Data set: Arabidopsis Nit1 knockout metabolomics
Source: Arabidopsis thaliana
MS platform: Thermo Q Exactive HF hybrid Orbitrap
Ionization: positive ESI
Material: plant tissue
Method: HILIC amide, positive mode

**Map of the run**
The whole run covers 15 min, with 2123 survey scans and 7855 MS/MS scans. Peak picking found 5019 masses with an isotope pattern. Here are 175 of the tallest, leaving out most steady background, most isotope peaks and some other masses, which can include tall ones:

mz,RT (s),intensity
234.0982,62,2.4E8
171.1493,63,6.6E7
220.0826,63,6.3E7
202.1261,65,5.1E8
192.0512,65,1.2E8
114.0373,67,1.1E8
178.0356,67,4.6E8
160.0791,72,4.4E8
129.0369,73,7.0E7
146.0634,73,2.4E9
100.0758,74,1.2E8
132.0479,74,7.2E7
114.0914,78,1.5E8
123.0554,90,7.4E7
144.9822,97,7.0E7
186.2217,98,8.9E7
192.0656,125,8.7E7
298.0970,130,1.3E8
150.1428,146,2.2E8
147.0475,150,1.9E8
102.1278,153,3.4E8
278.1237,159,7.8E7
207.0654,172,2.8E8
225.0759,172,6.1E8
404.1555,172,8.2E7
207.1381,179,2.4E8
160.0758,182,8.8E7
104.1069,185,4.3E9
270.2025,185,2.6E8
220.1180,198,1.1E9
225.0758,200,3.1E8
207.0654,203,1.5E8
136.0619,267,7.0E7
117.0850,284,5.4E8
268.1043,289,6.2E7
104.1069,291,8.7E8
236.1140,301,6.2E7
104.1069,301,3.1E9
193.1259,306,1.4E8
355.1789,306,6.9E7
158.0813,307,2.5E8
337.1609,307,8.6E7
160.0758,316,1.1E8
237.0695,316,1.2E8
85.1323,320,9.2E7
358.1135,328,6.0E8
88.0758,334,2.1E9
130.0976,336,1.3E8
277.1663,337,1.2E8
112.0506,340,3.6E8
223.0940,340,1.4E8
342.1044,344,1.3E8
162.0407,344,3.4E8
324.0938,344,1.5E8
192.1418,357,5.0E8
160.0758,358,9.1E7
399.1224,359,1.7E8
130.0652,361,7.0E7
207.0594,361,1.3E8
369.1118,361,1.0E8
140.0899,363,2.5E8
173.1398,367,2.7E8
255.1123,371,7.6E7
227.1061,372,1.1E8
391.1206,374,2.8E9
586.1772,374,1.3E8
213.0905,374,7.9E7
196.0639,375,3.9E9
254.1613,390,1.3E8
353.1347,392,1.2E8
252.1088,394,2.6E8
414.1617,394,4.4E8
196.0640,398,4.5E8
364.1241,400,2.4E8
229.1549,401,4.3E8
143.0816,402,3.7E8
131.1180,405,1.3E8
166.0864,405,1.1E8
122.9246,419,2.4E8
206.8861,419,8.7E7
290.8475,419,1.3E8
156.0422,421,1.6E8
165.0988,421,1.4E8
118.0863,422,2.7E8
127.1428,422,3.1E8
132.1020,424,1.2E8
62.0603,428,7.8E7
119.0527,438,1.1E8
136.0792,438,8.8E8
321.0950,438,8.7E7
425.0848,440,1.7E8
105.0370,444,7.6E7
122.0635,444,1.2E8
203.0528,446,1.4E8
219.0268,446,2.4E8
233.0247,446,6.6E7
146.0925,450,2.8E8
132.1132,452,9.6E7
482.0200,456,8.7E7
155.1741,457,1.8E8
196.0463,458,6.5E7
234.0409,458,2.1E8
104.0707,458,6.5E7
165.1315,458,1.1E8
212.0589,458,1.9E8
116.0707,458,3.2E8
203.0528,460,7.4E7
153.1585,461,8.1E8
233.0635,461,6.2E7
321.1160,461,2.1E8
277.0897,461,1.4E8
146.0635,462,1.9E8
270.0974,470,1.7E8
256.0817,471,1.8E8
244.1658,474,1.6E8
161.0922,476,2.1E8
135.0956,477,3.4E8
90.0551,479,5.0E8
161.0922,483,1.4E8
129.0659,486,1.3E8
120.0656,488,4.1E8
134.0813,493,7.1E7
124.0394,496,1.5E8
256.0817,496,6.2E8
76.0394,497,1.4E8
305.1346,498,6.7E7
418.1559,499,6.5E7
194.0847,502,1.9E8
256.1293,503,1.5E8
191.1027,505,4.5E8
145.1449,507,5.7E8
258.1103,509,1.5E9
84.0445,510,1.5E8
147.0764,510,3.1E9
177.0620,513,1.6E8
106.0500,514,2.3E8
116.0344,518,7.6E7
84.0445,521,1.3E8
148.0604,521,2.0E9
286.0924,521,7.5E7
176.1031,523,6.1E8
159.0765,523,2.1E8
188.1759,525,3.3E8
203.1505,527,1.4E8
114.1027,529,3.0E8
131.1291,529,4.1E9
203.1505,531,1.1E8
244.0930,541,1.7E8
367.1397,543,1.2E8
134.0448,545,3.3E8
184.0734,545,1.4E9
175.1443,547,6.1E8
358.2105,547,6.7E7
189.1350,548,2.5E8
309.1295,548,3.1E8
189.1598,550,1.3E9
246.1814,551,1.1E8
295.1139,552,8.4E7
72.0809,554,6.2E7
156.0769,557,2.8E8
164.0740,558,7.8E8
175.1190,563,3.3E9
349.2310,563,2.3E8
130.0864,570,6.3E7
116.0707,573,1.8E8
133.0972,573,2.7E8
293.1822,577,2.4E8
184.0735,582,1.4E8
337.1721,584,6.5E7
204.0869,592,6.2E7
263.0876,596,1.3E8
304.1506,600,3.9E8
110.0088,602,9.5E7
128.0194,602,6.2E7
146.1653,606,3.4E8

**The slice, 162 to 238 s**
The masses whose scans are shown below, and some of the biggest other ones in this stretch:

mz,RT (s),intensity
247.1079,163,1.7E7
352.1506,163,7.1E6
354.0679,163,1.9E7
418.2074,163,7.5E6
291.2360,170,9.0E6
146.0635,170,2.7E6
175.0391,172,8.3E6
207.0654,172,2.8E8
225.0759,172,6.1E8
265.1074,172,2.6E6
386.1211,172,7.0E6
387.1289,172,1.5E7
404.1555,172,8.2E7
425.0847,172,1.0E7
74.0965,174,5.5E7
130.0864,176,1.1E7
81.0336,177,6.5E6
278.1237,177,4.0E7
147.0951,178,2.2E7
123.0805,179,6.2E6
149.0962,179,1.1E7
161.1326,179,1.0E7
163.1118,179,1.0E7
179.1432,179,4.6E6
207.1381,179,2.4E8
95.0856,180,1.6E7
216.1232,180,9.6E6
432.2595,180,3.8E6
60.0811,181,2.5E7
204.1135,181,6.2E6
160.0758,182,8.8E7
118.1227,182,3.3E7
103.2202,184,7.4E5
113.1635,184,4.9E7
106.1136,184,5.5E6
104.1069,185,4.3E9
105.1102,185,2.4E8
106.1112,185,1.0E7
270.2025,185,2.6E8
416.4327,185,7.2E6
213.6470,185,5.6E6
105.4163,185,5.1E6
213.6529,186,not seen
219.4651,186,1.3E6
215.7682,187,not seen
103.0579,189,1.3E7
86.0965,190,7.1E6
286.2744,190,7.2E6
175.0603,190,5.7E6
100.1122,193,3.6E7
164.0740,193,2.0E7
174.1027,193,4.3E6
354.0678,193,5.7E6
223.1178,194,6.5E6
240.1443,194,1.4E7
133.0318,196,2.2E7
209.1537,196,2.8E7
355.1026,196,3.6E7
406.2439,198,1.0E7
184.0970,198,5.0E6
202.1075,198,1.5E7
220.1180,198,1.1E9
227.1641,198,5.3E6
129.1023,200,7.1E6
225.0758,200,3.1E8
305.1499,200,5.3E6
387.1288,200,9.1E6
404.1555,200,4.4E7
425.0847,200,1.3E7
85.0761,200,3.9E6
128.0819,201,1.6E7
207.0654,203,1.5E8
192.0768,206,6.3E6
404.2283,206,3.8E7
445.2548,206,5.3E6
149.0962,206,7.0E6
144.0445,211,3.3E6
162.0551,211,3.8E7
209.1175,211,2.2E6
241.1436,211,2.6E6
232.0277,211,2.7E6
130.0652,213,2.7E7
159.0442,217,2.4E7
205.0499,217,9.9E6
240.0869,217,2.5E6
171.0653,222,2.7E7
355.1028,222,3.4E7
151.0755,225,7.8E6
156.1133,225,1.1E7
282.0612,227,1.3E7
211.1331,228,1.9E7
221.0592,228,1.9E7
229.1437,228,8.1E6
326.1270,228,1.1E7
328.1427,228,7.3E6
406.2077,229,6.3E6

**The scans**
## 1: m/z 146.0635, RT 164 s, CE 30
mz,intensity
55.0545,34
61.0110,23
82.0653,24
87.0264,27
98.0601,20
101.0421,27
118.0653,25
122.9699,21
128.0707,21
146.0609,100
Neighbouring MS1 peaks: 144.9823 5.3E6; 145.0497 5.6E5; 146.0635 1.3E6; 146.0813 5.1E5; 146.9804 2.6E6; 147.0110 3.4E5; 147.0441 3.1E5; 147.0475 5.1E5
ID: Formula candidates: C6H12NOS+, score 0.79. Neutral losses: CH3NO to 101.0421, CH4S to 98.0601. Small ions: 98.0601 C5H8NO+, 82.0653 C5H8N+, 55.0545 C4H7+.

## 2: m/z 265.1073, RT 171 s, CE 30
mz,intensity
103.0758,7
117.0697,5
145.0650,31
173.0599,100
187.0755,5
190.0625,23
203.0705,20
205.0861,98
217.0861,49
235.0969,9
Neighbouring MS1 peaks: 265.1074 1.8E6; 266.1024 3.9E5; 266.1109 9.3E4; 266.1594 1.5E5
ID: The ion is C14H17O5+. Possibly formed in the source. Confidence 1.00.

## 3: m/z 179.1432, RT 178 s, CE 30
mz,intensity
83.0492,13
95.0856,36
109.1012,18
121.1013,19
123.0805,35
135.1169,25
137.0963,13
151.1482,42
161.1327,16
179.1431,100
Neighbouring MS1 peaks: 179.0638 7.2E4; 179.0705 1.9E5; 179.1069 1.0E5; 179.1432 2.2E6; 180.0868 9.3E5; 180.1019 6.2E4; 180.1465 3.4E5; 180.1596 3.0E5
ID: The ion is C12H19O+. Confidence 1.00.

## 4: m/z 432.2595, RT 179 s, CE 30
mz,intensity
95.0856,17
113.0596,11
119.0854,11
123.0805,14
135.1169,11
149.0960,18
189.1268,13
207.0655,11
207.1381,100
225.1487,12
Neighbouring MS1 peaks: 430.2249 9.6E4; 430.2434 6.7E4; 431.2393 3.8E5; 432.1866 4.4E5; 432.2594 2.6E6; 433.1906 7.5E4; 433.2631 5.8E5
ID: Likely formula C21H34O8 ([M+NH4]+, ion C21H38NO8+). Confidence 0.94.

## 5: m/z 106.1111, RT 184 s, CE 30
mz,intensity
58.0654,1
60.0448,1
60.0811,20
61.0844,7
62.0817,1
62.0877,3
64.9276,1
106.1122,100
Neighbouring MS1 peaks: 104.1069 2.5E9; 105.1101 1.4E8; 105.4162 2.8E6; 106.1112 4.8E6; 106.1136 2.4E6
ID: Small ions: 60.0811 C3H10N+.

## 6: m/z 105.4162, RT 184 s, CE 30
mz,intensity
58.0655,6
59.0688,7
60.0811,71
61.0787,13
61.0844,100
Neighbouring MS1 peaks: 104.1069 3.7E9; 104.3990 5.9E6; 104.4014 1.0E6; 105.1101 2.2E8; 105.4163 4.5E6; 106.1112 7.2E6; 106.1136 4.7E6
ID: Unassigned. The spectrum may be mixed.

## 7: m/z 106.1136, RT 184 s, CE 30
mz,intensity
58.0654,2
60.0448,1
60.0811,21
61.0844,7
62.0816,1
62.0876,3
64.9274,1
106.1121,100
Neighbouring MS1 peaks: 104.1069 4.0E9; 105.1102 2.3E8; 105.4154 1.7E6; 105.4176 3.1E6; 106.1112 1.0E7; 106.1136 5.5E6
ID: Best ion formula, uncertain: C5H14NO+. The selected precursor is its M+2 isotope peak. Confidence 0.55.

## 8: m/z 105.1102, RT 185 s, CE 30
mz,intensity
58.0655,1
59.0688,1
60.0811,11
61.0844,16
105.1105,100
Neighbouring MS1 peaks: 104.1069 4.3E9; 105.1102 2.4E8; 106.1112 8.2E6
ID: The ion is C5H14NO+. The selected precursor is its M+1 isotope peak.

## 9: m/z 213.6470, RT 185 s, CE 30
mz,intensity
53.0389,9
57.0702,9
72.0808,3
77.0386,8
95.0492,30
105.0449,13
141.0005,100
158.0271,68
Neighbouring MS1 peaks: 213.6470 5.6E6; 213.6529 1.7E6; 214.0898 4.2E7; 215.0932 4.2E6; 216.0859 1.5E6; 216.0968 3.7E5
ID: Unassigned. The spectrum may be mixed.

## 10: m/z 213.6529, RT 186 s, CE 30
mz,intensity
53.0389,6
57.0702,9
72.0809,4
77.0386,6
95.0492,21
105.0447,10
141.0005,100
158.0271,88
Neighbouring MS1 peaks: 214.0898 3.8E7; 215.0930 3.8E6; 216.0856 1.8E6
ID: No annotation.

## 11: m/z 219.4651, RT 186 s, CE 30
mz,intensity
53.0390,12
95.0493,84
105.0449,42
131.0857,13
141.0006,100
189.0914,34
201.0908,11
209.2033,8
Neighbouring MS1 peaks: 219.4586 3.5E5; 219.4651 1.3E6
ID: No annotation.

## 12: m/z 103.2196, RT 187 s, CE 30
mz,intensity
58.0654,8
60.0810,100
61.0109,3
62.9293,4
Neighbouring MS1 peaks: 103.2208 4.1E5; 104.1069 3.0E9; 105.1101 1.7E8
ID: Unassigned. The spectrum may be mixed.

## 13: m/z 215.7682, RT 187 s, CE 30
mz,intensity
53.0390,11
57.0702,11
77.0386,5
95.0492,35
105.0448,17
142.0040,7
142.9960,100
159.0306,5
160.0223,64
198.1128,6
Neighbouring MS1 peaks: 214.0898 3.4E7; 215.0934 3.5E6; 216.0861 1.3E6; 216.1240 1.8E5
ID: Unknown.

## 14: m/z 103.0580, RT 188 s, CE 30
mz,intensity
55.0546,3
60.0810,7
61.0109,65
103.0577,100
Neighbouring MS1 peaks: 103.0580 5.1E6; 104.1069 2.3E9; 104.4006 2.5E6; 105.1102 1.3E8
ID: Best ion formula, uncertain: C5H11S+. Confidence 0.66.

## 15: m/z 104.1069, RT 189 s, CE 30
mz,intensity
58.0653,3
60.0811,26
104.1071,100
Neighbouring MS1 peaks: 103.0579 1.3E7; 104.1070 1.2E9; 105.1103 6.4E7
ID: [M]+ of C5H14NO: Choline, C[N+](C)(C)CCO. Confidence 0.93. Likely class: Organonitrogen compounds.
Candidates for C5H14NO [M]+, with the chance of each:
  Choline, C[N+](C)(C)CCO, p=93%
  other, p=7%

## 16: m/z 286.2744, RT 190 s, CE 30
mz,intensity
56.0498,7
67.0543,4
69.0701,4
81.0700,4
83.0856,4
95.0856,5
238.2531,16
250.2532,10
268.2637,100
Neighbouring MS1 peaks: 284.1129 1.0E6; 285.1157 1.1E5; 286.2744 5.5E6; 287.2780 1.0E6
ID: Likely formula C17H35NO2 ([M+H]+, ion C17H36NO2+). Confidence 0.99. Likely class: Organooxygen compounds.

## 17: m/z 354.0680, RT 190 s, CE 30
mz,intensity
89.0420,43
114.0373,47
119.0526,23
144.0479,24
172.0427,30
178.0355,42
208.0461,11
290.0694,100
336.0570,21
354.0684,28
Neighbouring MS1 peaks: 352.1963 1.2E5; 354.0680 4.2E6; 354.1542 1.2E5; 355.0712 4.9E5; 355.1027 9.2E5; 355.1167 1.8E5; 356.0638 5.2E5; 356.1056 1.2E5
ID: Formula candidates: C12H20NO7S2+, score 0.63. The first would be C12H19NO7S2 as [M+H]+. Neutral losses: H2O to 336.0570, C6H8O6 to 178.0355.

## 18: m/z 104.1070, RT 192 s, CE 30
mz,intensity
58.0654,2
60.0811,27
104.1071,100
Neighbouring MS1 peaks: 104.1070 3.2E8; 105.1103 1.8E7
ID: [M]+ of C5H14NO: Choline, C[N+](C)(C)CCO. Confidence 0.93. Likely class: Organonitrogen compounds.
Candidates for C5H14NO [M]+, with the chance of each:
  Choline, C[N+](C)(C)CCO, p=93%
  other, p=7%

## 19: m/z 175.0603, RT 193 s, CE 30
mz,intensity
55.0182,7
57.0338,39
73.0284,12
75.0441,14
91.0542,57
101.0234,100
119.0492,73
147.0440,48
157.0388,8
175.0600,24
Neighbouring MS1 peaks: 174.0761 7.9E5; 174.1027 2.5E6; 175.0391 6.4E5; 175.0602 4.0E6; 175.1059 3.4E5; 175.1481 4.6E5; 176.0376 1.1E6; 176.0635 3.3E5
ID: The ion is C7H11O5+.

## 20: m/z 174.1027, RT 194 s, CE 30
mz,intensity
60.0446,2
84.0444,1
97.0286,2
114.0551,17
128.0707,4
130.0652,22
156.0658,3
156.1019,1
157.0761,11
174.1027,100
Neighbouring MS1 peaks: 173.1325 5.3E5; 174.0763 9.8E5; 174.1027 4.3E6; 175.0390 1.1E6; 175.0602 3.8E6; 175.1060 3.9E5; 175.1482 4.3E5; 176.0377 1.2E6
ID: Likely formula C10H11N3 ([M+H]+, ion C10H12N3+). Confidence 0.98.
Candidates for C10H11N3 [M+H]+, with the chance of each:
  2-(1H-indol-3-yl)ethanimidamide, N=C(N)Cc1c[nH]c2ccccc12, p=44%
  other, p=56%

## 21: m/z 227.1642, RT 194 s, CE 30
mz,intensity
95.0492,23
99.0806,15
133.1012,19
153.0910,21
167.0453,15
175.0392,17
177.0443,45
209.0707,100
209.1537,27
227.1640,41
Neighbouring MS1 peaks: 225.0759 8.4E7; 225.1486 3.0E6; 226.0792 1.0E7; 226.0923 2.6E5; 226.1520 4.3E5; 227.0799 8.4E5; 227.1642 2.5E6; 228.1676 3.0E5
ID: Likely formula C13H22O3 ([M+H]+, ion C13H23O3+).

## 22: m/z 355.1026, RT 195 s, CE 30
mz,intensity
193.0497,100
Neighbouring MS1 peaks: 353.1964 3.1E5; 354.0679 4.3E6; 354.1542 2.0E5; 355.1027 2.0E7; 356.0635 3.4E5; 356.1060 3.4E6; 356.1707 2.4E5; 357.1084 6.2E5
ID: [M+H]+ of C16H18O9; probably Scopolin, COc1cc2ccc(=O)oc2cc1OC1OC(CO)C(O)C(O)C1O or a near isomer. Confidence 0.80.
Candidates for C16H18O9 [M+H]+, with the chance of each:
  Scopolin, COc1cc2ccc(=O)oc2cc1OC1OC(CO)C(O)C(O)C1O, p=30%
  Magnolioside, COc1cc2oc(=O)ccc2cc1OC1OC(CO)C(O)C(O)C1O, p=3%
  other, p=67%

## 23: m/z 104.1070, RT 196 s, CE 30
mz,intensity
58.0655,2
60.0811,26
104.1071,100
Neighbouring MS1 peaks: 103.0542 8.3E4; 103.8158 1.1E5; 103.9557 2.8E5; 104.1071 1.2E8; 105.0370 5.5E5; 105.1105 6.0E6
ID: [M]+ of C5H14NO: Choline, C[N+](C)(C)CCO. Confidence 0.93. Likely class: Organonitrogen compounds.
Candidates for C5H14NO [M]+, with the chance of each:
  Choline, C[N+](C)(C)CCO, p=93%
  other, p=7%

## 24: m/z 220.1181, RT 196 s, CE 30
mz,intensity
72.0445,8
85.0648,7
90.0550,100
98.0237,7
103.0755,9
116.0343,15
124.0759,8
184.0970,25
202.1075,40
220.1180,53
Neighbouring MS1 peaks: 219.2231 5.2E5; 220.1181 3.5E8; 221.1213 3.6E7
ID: C9H17NO5, seen as [M+H]+. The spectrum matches pantothenic acid, CC(C)(CO)C(O)C(=O)NCCC(=O)O (MSI level 2).

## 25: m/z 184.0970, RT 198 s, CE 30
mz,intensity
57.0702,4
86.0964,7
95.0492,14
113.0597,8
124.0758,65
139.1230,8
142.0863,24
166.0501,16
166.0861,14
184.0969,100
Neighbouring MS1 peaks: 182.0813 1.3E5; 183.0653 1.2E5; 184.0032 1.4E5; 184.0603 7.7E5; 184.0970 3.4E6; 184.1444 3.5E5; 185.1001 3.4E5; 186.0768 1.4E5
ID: Comes out with scan 24, and together they fit one molecule, C9H17NO5, as [M+H]+ there and [M+H-2H2O]+ here. The ion is then C9H14NO3+.

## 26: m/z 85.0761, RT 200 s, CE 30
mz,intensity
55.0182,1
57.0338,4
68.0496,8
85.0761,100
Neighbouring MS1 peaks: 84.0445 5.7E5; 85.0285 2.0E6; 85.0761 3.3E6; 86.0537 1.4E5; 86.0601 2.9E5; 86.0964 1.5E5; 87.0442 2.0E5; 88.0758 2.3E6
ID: Likely formula C4H8N2 ([M+H]+, ion C4H9N2+). Confidence 0.98.

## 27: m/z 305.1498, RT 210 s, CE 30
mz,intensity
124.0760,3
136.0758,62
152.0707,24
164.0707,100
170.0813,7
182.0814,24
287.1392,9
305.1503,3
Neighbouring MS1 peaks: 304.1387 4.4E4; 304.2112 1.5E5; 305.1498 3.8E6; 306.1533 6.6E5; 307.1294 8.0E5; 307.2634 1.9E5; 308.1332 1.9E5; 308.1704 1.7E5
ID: The ion is C16H21N2O4+. Confidence 1.00. Likely class: Pyridines and derivatives.

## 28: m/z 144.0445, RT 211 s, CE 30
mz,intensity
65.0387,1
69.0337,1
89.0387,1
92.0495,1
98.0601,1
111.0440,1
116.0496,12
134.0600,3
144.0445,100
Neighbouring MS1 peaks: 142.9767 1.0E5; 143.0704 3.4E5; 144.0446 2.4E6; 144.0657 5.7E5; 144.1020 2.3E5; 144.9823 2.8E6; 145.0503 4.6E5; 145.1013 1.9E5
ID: The ion is C9H6NO+. Confidence 1.00.

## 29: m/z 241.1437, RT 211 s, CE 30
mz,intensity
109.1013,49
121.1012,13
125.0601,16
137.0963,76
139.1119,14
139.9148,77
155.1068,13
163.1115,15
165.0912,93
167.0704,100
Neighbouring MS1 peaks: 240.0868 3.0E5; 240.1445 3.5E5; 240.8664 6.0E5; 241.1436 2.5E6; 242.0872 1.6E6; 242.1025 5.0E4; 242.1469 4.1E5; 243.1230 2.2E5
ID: Likely formula C13H20O4 ([M+H]+, ion C13H21O4+). Confidence 0.93.

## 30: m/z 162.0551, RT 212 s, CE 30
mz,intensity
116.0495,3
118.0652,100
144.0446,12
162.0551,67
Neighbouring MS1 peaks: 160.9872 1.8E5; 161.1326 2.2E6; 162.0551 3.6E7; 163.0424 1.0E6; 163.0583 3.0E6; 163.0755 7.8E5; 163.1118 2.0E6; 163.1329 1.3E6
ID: C9H7NO2, seen as [M+H]+. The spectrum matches Indole-3-carboxylic acid, O=C(O)c1c[nH]c2ccccc12 (MSI level 2). (Organoheterocyclic compounds / Indoles and derivatives)

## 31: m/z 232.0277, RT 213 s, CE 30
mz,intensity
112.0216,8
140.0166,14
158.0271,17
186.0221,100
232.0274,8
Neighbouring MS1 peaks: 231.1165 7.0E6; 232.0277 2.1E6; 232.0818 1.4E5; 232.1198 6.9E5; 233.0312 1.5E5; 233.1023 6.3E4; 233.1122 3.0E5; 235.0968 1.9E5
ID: Likely formula C8H9NO5S ([M+H]+, ion C8H10NO5S+). Confidence 0.99.
Candidates for C8H9NO5S [M+H]+, with the chance of each:
  O=C(O)C1CSC2(C(=O)O)CCC(=O)N12, p=38%
  other, p=62%

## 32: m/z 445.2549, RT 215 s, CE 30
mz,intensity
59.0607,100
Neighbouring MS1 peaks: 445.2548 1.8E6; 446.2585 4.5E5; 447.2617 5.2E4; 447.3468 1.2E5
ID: The ion is C21H37N2O8+. This ion alone may not settle the call. Confidence 0.90.

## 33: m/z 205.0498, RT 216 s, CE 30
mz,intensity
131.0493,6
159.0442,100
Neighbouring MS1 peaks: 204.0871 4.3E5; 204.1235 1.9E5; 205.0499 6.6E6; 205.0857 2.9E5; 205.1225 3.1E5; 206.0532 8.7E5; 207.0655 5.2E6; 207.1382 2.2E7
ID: The ion is C11H9O4+. Confidence 1.00.

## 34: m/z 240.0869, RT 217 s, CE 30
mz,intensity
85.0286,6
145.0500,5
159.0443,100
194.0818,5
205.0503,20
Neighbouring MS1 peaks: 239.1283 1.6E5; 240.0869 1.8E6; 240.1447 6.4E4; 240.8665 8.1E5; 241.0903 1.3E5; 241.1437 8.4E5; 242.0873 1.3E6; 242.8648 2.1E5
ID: The ion is C11H14NO5+. Confidence 1.00.
Candidates for C11H10O5 [M+NH4]+, with the chance of each:
  2-Succinylbenzoate, O=C(O)CCC(=O)c1ccccc1C(=O)O, p=41%
  other, p=59%

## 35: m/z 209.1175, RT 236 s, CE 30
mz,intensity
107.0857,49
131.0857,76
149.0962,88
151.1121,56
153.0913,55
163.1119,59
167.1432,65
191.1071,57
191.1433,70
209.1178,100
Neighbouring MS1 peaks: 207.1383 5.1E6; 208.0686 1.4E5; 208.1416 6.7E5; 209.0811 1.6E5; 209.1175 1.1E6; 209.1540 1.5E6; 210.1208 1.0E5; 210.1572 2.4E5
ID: The ion is C12H17O3+. Confidence 0.98.

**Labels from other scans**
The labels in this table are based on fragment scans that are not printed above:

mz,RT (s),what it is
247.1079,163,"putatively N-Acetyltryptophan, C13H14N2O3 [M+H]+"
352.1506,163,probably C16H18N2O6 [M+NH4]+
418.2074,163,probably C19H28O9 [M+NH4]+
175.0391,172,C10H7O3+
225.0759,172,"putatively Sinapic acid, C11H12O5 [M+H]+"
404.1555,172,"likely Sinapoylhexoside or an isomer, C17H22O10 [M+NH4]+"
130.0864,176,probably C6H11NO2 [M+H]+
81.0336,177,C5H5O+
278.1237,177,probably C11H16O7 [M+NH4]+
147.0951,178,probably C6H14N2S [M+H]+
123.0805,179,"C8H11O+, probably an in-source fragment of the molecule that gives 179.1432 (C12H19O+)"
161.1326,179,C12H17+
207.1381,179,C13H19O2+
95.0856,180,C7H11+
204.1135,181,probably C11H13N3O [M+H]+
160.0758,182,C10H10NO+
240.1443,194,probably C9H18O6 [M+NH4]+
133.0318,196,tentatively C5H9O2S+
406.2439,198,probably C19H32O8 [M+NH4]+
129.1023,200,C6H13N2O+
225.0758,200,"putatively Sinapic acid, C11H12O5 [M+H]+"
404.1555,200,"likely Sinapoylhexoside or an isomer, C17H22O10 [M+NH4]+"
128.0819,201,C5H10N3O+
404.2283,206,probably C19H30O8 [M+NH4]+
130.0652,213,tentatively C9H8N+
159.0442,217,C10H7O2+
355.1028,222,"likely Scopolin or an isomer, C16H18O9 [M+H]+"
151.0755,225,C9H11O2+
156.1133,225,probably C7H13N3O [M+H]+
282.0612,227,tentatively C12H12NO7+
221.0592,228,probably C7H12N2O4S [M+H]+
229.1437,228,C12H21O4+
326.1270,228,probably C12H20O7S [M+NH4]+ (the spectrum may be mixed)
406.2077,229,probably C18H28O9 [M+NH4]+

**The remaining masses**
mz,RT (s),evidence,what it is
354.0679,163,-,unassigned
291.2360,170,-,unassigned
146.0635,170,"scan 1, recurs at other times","unassigned (perhaps background, or a peak's tail)"
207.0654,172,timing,probably [M+H-H2O]+ of the molecule that gives 225.0759 (putatively Sinapic acid)
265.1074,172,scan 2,C14H17O5+
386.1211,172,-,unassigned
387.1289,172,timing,probably [M+H]+ of the molecule that gives 404.1555 (likely Sinapoylhexoside or an isomer)
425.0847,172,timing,probably [M+K]+ of the molecule that gives 404.1555 (likely Sinapoylhexoside or an isomer)
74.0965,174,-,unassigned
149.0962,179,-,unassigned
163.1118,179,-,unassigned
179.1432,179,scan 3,C12H19O+
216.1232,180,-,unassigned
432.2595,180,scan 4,probably C21H34O8 [M+NH4]+
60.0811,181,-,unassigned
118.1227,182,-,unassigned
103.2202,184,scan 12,unassigned
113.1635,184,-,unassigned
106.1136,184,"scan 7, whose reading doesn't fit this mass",unassigned
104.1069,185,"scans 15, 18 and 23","Choline, C5H14NO [M]+"
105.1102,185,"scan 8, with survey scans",probably an isotope peak of 104.1069
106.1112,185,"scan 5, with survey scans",probably an isotope peak of 104.1069
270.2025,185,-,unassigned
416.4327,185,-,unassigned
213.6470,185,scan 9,unassigned
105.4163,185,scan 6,unassigned
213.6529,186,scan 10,unassigned
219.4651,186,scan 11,unassigned
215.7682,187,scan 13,unassigned
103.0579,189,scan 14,tentatively C5H11S+
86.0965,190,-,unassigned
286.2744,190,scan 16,probably C17H35NO2 [M+H]+
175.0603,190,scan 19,probably C7H11O5+
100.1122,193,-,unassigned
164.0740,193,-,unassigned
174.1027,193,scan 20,probably C10H11N3 [M+H]+
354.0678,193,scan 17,unassigned
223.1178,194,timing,probably [M+H]+ of the molecule that gives 240.1443 (C9H18O6)
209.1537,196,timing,probably [M+H-H2O]+ of the molecule that gives 227.1641 (C13H22O3)
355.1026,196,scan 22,"likely Scopolin or an isomer, C16H18O9 [M+H]+"
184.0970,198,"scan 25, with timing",probably [M+H-2H2O]+ of the molecule that gives 220.1180 (putatively pantothenic acid)
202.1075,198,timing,probably [M+H-H2O]+ of the molecule that gives 220.1180 (putatively pantothenic acid)
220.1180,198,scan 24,"putatively pantothenic acid, C9H17NO5 [M+H]+"
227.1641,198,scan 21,probably C13H22O3 [M+H]+
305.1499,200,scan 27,C16H21N2O4+
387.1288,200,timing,probably [M+H]+ of the molecule that gives 404.1555 (likely Sinapoylhexoside or an isomer)
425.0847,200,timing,probably [M+K]+ of the molecule that gives 404.1555 (likely Sinapoylhexoside or an isomer)
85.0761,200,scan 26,probably C4H8N2 [M+H]+
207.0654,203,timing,probably [M+H-H2O]+ of the molecule that gives 225.0758 (putatively Sinapic acid)
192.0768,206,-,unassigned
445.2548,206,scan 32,probably C21H37N2O8+
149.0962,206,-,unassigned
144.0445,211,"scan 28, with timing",probably [M+H-H2O]+ of the molecule that gives 162.0551 (putatively Indole-3-carboxylic acid)
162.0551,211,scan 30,"putatively Indole-3-carboxylic acid, C9H7NO2 [M+H]+"
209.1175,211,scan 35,C12H17O3+
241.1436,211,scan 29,probably C13H20O4 [M+H]+
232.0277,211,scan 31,probably C8H9NO5S [M+H]+
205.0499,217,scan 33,C11H9O4+
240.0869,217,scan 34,C11H14NO5+
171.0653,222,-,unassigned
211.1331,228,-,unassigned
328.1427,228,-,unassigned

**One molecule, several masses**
- At 172 s, 2 masses probably come from one molecule, putatively Sinapic acid (C11H12O5): 225.0759 [M+H]+ and 207.0654 [M+H-H2O]+.
- At 172 s, 3 masses probably come from one molecule, likely Sinapoylhexoside or an isomer (C17H22O10): 404.1555 [M+NH4]+, 387.1289 [M+H]+ and 425.0847 [M+K]+.
- At 194 s, 2 masses probably come from one molecule, C9H18O6: 240.1443 [M+NH4]+ and 223.1178 [M+H]+.
- At 198 s, 3 masses probably come from one molecule, putatively pantothenic acid (C9H17NO5): 220.1180 [M+H]+, 202.1075 [M+H-H2O]+ and 184.0970 [M+H-2H2O]+.
- At 198 s, 2 masses probably come from one molecule, C13H22O3: 227.1641 [M+H]+ and 209.1537 [M+H-H2O]+.
- At 200 s, 2 masses probably come from one molecule, putatively Sinapic acid (C11H12O5): 225.0758 [M+H]+ and 207.0654 [M+H-H2O]+.
- At 200 s, 3 masses probably come from one molecule, likely Sinapoylhexoside or an isomer (C17H22O10): 404.1555 [M+NH4]+, 387.1288 [M+H]+ and 425.0847 [M+K]+.
- At 211 s, 2 masses probably come from one molecule, putatively Indole-3-carboxylic acid (C9H7NO2): 162.0551 [M+H]+ and 144.0445 [M+H-H2O]+.